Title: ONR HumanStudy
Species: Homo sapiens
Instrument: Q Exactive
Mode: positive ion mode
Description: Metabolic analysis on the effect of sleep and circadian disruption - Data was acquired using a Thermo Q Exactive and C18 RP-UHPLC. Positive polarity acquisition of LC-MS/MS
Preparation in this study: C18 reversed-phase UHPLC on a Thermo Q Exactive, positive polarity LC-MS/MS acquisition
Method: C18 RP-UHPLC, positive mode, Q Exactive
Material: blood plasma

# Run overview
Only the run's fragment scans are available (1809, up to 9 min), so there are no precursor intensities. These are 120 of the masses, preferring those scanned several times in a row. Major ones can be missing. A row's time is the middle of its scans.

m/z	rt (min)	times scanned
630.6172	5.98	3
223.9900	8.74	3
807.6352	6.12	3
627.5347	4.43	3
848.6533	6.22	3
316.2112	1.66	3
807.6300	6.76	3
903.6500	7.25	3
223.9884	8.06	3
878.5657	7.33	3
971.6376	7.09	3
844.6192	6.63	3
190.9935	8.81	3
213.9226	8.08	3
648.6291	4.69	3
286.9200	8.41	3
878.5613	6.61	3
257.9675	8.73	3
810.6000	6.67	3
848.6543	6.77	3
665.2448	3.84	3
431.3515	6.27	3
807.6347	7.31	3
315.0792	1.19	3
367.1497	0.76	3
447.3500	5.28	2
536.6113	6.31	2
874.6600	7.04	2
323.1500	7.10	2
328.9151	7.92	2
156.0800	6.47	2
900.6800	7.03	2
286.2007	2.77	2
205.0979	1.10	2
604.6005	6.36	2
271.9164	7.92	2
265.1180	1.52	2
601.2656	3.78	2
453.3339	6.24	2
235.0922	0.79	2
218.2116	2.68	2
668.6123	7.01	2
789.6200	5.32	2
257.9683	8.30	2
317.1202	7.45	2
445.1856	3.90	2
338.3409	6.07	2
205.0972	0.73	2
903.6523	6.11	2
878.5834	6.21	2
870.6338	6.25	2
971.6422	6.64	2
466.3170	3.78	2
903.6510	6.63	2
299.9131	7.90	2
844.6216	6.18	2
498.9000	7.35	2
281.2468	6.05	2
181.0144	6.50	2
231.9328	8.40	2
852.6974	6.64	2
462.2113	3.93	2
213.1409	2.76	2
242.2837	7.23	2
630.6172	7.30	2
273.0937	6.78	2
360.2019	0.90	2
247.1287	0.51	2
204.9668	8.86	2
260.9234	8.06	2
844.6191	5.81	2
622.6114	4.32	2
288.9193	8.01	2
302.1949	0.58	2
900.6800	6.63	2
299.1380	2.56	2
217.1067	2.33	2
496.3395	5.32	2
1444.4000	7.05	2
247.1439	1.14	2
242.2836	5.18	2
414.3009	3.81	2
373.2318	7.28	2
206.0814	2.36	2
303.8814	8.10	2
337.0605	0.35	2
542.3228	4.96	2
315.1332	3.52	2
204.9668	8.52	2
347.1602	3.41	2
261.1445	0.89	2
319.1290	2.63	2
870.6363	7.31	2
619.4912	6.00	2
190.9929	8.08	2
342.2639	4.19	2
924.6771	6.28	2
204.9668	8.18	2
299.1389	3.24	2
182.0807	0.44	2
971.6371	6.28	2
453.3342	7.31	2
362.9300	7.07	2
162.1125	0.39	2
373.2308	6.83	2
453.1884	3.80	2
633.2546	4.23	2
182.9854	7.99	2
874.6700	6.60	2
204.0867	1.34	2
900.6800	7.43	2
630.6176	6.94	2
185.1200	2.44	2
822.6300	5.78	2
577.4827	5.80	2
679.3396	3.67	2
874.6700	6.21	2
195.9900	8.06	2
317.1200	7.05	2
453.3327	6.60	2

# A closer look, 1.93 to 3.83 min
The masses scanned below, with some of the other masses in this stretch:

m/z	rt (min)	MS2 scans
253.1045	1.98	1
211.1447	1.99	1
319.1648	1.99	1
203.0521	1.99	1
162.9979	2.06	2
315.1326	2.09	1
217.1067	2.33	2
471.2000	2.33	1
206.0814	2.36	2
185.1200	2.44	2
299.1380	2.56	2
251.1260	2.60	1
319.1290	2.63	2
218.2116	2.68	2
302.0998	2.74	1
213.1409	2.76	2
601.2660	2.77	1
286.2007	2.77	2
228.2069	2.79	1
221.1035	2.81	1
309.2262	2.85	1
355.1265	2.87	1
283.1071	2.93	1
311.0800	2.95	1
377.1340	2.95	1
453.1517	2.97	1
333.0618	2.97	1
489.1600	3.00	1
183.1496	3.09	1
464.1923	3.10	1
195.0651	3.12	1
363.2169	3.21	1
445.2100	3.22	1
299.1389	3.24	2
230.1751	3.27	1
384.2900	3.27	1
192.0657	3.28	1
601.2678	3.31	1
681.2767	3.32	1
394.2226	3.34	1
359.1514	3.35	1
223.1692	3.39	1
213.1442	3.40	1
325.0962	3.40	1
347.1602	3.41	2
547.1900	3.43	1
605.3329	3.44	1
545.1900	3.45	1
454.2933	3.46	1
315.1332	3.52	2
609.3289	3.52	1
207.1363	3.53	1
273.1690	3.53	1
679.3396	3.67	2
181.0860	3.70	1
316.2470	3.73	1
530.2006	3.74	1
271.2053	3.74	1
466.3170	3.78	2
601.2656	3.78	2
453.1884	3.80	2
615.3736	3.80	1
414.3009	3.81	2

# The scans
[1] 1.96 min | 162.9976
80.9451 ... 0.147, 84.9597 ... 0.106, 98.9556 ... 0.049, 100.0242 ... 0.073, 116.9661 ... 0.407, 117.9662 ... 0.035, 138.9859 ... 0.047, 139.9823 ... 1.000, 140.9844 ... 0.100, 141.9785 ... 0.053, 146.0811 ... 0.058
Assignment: Likely inorganic or metal-containing ion.

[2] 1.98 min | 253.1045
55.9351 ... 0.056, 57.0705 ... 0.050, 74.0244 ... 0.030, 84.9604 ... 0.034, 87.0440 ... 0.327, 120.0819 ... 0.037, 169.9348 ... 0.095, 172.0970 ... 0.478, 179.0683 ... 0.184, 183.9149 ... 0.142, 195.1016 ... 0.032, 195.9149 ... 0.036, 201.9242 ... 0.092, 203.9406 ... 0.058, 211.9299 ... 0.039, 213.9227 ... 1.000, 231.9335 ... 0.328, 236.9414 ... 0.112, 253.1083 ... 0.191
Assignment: Tentative composition C11H18NaO5+. This spectrum alone may not be enough to confirm it. Some main peaks are unassigned, so the spectrum may be mixed.

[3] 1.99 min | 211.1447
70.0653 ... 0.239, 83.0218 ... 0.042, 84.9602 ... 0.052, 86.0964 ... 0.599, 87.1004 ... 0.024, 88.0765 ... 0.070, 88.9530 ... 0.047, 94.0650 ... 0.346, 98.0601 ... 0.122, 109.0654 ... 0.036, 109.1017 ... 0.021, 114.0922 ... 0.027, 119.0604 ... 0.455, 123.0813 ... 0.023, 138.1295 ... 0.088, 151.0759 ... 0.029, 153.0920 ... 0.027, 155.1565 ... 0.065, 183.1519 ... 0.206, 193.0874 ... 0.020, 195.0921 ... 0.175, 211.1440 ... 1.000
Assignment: Tentatively Cyclo(proline-leucine), CC(C)CC1NC(=O)C2CCCN2C1=O or a related isomer (C11H18N2O2, [M+H]+).

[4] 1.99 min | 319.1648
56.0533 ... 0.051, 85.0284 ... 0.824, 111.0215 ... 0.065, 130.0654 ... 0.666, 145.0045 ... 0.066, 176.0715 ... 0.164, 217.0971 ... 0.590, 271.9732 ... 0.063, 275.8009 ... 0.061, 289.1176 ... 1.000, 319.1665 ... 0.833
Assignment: Likely C[N+](C)(C)CC(CC(=O)[O-])OC(=O)Cc1c[nH]c2ccccc12 (C17H22N2O4, [M+H]+).
Chance of each structure for C17H22N2O4 [M+H]+:
C[N+](C)(C)CC(CC(=O)[O-])OC(=O)Cc1c[nH]c2ccccc12 (0.71)
other (0.29)

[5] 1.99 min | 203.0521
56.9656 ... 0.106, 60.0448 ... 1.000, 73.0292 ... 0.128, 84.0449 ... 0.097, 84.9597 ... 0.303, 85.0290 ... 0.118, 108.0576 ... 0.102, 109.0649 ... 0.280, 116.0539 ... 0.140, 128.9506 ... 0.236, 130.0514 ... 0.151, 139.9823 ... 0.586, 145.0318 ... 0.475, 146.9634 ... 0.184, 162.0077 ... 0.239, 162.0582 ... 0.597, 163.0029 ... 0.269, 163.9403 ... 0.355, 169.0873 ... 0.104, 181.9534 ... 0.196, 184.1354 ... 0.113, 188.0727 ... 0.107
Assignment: Fragments with one fitting formula: 73.0292 C3H5O2+.

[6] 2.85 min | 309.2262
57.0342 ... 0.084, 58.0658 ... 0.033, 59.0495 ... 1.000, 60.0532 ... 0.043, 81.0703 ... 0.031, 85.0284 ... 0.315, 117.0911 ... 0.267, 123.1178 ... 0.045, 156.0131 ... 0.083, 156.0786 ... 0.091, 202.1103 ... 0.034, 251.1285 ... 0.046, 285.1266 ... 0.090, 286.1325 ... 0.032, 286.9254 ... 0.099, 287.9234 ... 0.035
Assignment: [M+H]+ of C15H32O6. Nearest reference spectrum PPG (5), CC(O)COC(C)COC(C)COC(C)COC(C)CO; the fit is partial, so an isomer is as likely.

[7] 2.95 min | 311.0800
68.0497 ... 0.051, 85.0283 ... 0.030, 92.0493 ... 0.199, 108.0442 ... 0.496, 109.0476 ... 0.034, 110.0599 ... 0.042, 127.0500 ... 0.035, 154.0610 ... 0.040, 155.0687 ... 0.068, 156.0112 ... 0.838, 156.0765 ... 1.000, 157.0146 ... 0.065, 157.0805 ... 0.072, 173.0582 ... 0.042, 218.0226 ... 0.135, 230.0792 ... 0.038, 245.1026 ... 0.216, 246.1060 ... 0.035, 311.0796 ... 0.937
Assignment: Putatively Sulfadimethoxine (C12H14N4O4S, [M+H]+): COc1cc(NS(=O)(=O)c2ccc(N)cc2)nc(OC)n1 Ambiguous: Sulfadoxine (COc1ncnc(NS(=O)(=O)c2ccc(N)cc2)c1OC) fits too.

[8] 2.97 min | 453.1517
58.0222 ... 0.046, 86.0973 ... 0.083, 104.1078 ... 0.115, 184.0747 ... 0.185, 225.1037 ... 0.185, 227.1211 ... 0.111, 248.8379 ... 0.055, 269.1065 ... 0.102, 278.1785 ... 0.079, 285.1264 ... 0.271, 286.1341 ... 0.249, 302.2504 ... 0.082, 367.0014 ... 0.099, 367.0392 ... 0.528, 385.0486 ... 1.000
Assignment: Fragments with one fitting formula: 104.1078 C5H14NO+, 86.0973 C5H12N+.

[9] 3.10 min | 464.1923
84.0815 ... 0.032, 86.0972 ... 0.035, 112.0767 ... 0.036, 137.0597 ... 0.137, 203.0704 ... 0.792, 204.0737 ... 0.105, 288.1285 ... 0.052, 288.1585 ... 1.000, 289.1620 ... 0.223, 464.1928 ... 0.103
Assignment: Likely formula C23H29NO9 ([M+H]+, ion C23H30NO9+). Class: Organooxygen compounds.
Chance of each structure for C23H29NO9 [M+H]+:
COc1cc(C=CC=CC(=O)N2CCCCC2)ccc1OC1OC(C(=O)O)C(O)C(O)C1O (in silico) (0.21)
COc1ccc(C=CC=CC(=O)N2CCCCC2)cc1OC1OC(C(=O)O)C(O)C(O)C1O (in silico) (0.03)
other (0.76)

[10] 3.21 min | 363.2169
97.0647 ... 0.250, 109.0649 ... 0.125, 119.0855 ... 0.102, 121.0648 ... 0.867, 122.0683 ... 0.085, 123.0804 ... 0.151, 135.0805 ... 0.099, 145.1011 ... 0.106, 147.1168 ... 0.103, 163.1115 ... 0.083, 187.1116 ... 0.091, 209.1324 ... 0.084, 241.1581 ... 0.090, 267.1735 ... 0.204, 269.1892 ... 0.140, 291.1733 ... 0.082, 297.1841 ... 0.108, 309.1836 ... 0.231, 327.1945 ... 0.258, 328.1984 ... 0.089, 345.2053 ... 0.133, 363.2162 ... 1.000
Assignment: Neutral formula C21H30O5 ([M+H]+); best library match Hydrocortisone, SMILES CC12CCC(=O)C=C1CCC1C2C(O)CC2(C)C1CCC2(O)C(=O)CO.

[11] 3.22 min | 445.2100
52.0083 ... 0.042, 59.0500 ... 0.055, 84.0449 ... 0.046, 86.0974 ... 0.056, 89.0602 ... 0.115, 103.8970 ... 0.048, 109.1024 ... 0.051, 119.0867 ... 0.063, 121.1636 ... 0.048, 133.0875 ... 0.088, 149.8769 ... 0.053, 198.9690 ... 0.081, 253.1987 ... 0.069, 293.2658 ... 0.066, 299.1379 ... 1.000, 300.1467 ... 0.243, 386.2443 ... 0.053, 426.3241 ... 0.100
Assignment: Fragments with one fitting formula: 89.0602 C4H9O2+, 86.0974 C5H12N+, 59.0500 C3H7O+.

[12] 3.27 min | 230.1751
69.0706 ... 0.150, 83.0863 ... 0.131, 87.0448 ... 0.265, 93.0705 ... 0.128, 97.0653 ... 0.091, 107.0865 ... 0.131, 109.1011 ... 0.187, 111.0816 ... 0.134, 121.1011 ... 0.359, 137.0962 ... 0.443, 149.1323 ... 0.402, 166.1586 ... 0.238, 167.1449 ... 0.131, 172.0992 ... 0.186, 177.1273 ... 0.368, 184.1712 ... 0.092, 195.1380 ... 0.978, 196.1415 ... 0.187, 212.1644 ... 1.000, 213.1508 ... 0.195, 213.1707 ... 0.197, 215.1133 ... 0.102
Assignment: Composition C12H24NO3+; not identified further.

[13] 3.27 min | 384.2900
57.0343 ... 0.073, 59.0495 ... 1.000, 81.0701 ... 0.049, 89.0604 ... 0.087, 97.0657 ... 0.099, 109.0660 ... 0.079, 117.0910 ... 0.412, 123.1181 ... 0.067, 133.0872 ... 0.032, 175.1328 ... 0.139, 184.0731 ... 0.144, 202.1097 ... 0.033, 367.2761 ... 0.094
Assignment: Fragments with one fitting formula: 97.0657 C6H9O+, 89.0604 C4H9O2+, 59.0495 C3H7O+, 57.0343 C3H5O+. Ranked ion formulas (unconfirmed): C25H38NO2+, score 0.74. If right, neutral C25H37NO2, [M+H]+.

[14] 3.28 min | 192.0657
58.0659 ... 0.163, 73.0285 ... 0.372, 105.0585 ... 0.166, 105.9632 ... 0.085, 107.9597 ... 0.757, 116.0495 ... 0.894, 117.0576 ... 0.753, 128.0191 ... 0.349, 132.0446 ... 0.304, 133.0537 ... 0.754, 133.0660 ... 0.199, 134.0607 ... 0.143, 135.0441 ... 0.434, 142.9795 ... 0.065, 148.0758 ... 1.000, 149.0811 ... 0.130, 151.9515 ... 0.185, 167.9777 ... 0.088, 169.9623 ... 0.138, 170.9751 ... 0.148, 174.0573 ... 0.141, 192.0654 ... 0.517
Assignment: Likely formula C10H9NO3 ([M+H]+, ion C10H10NO3+). Class: Indoles and derivatives.

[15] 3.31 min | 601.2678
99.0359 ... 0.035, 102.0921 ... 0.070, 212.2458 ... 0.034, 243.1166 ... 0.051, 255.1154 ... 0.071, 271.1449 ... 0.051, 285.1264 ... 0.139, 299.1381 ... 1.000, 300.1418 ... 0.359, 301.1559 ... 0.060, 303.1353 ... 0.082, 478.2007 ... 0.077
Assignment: Likely formula C33H36N4O7 ([M+H]+, ion C33H37N4O7+).

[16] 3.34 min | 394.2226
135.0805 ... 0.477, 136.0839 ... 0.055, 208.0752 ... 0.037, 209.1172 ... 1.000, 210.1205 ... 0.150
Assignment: [M+NH4]+ of C21H28O6: Bisphenol A bis(2,3-dihydroxypropyl) ether, CC(C)(c1ccc(OCC(O)CO)cc1)c1ccc(OCC(O)CO)cc1.
Chance of each structure for C21H28O6 [M+NH4]+:
Bisphenol A bis(2,3-dihydroxypropyl) ether, CC(C)(c1ccc(OCC(O)CO)cc1)c1ccc(OCC(O)CO)cc1 (0.90)
other (0.10)

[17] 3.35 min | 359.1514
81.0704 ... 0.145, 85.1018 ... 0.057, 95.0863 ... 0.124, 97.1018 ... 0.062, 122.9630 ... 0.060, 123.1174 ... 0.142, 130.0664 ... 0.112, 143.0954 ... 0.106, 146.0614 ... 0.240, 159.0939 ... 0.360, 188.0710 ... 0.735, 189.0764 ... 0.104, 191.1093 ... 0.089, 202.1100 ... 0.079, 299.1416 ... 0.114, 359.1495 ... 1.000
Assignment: Fragments with one fitting formula: 123.1174 C9H15+, 97.1018 C7H13+, 95.0863 C7H11+, 85.1018 C6H13+, 81.0704 C6H9+.

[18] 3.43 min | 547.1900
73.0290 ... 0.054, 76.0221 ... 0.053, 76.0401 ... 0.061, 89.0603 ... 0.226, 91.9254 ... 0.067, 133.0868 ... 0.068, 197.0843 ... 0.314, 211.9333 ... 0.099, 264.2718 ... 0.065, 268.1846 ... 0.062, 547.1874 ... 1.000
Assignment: Fragments with one fitting formula: 133.0868 C6H13O3+, 89.0603 C4H9O2+, 76.0401 C2H6NO2+, 73.0290 C3H5O2+. Commonly read as 133.0868 (polyethylene glycol unit), 89.0603 (polyethylene glycol unit), though other structures fit.

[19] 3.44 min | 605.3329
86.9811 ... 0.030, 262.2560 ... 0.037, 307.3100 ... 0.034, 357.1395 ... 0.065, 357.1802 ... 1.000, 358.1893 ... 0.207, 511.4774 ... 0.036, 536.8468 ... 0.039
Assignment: Likely formula C34H44N4O6 ([M+H]+, ion C34H45N4O6+). A better scan would help confirm this.
Chance of each structure for C34H44N4O6 [M+H]+:
C=CC1=C(C)C(Cc2[nH]c(CC3N=C(CC4NC(=O)C(C)C4=CC)C(C)=C3CCC(=O)O)c(CCC(=O)OC)c2C)NC1=O (0.10)
other (0.90)

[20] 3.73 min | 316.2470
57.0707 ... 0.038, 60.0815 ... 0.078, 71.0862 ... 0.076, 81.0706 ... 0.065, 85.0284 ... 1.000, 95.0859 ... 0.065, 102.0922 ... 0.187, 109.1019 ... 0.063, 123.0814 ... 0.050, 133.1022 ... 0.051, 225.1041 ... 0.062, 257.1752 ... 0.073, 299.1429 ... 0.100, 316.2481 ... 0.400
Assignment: acylcarnitine; CAR 10:0; C17H33NO4; [M+H]+. The spectrum gives chain length, not branching or attachment site.

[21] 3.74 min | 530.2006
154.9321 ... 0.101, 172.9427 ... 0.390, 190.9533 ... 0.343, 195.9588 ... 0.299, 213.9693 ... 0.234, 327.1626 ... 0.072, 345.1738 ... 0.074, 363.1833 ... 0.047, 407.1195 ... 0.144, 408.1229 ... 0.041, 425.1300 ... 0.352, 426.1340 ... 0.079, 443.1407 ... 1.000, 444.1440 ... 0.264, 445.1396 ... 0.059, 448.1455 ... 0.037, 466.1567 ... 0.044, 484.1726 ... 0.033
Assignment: Tentative composition C25H33NNaO10+. This ion alone may not settle the call. Some main peaks are unassigned, so the spectrum may be mixed.

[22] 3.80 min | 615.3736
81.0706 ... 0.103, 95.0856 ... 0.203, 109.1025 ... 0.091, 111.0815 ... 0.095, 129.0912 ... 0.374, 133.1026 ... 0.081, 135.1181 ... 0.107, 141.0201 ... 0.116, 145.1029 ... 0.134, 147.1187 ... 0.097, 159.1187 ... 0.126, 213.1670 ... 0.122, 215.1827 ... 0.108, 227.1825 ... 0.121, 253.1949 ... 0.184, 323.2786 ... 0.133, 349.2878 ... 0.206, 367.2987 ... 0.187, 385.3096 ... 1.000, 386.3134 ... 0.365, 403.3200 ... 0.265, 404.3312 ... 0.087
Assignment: Likely formula C32H54O11 ([M+H]+, ion C32H55O11+). A better scan would help confirm this.

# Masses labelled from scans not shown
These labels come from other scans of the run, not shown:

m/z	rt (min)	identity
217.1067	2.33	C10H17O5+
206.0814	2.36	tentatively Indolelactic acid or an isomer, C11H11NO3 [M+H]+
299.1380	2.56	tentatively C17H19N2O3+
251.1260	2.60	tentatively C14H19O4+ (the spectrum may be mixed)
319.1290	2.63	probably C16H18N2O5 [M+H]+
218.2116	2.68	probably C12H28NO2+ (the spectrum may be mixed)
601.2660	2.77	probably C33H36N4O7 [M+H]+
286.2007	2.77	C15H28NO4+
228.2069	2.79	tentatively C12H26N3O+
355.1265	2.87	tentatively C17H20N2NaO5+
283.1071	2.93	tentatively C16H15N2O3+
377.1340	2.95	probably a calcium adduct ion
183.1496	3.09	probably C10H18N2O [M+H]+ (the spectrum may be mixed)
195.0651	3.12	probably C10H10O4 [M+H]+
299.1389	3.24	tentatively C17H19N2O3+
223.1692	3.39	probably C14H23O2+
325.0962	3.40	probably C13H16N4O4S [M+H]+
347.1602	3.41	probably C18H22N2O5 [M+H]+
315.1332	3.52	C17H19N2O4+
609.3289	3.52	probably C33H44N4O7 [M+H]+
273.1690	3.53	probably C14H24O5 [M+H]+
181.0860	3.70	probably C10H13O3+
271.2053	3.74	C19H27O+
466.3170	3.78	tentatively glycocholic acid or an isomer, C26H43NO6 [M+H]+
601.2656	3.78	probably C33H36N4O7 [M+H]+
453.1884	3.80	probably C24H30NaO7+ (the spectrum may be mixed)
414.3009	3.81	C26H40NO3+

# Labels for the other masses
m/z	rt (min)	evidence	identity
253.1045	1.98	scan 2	tentatively C11H18NaO5+ (the spectrum may be mixed)
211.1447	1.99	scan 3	tentatively Cyclo(proline-leucine) or an isomer, C11H18N2O2 [M+H]+
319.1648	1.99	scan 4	likely C[N+](C)(C)CC(CC(=O)[O-])OC(=O)Cc1c[nH]c2ccccc12, C17H22N2O4 [M+H]+
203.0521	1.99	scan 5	unknown
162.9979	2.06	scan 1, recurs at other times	probably an inorganic or metal-containing ion (perhaps background, or a peak's tail)
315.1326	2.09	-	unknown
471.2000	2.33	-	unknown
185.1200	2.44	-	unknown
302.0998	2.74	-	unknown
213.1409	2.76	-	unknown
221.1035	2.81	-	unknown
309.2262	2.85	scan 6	tentatively PPG (5) or an isomer, C15H32O6 [M+H]+, usually a lab contaminant
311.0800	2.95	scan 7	putatively Sulfadimethoxine or an isomer, C12H14N4O4S [M+H]+, often an added standard
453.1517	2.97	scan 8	unknown
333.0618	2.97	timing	probably [M+Na]+ of the molecule that gives 311.0800 (putatively Sulfadimethoxine or an isomer), often an added standard
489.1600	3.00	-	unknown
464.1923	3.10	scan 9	probably C23H29NO9 [M+H]+
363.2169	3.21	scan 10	putatively Hydrocortisone, C21H30O5 [M+H]+
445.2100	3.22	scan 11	unknown
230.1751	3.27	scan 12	C12H24NO3+
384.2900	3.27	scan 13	unknown
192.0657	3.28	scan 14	probably C10H9NO3 [M+H]+
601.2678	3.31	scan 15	probably C33H36N4O7 [M+H]+
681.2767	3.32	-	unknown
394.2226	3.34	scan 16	Bisphenol A bis(2,3-dihydroxypropyl) ether, C21H28O6 [M+NH4]+, usually a lab contaminant
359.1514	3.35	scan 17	unknown
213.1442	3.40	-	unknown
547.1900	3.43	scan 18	unknown
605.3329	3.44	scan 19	probably C34H44N4O6 [M+H]+
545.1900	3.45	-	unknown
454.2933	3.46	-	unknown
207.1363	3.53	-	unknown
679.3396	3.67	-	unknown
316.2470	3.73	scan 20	CAR 10:0, C17H33NO4 [M+H]+
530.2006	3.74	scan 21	tentatively C25H33NNaO10+ (the spectrum may be mixed)
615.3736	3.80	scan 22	probably C32H54O11 [M+H]+

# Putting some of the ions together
- At 2.95 min, 2 masses probably come from one molecule, putatively Sulfadimethoxine or an isomer (C12H14N4O4S), often an added standard: 311.0800 [M+H]+ and 333.0618 [M+Na]+.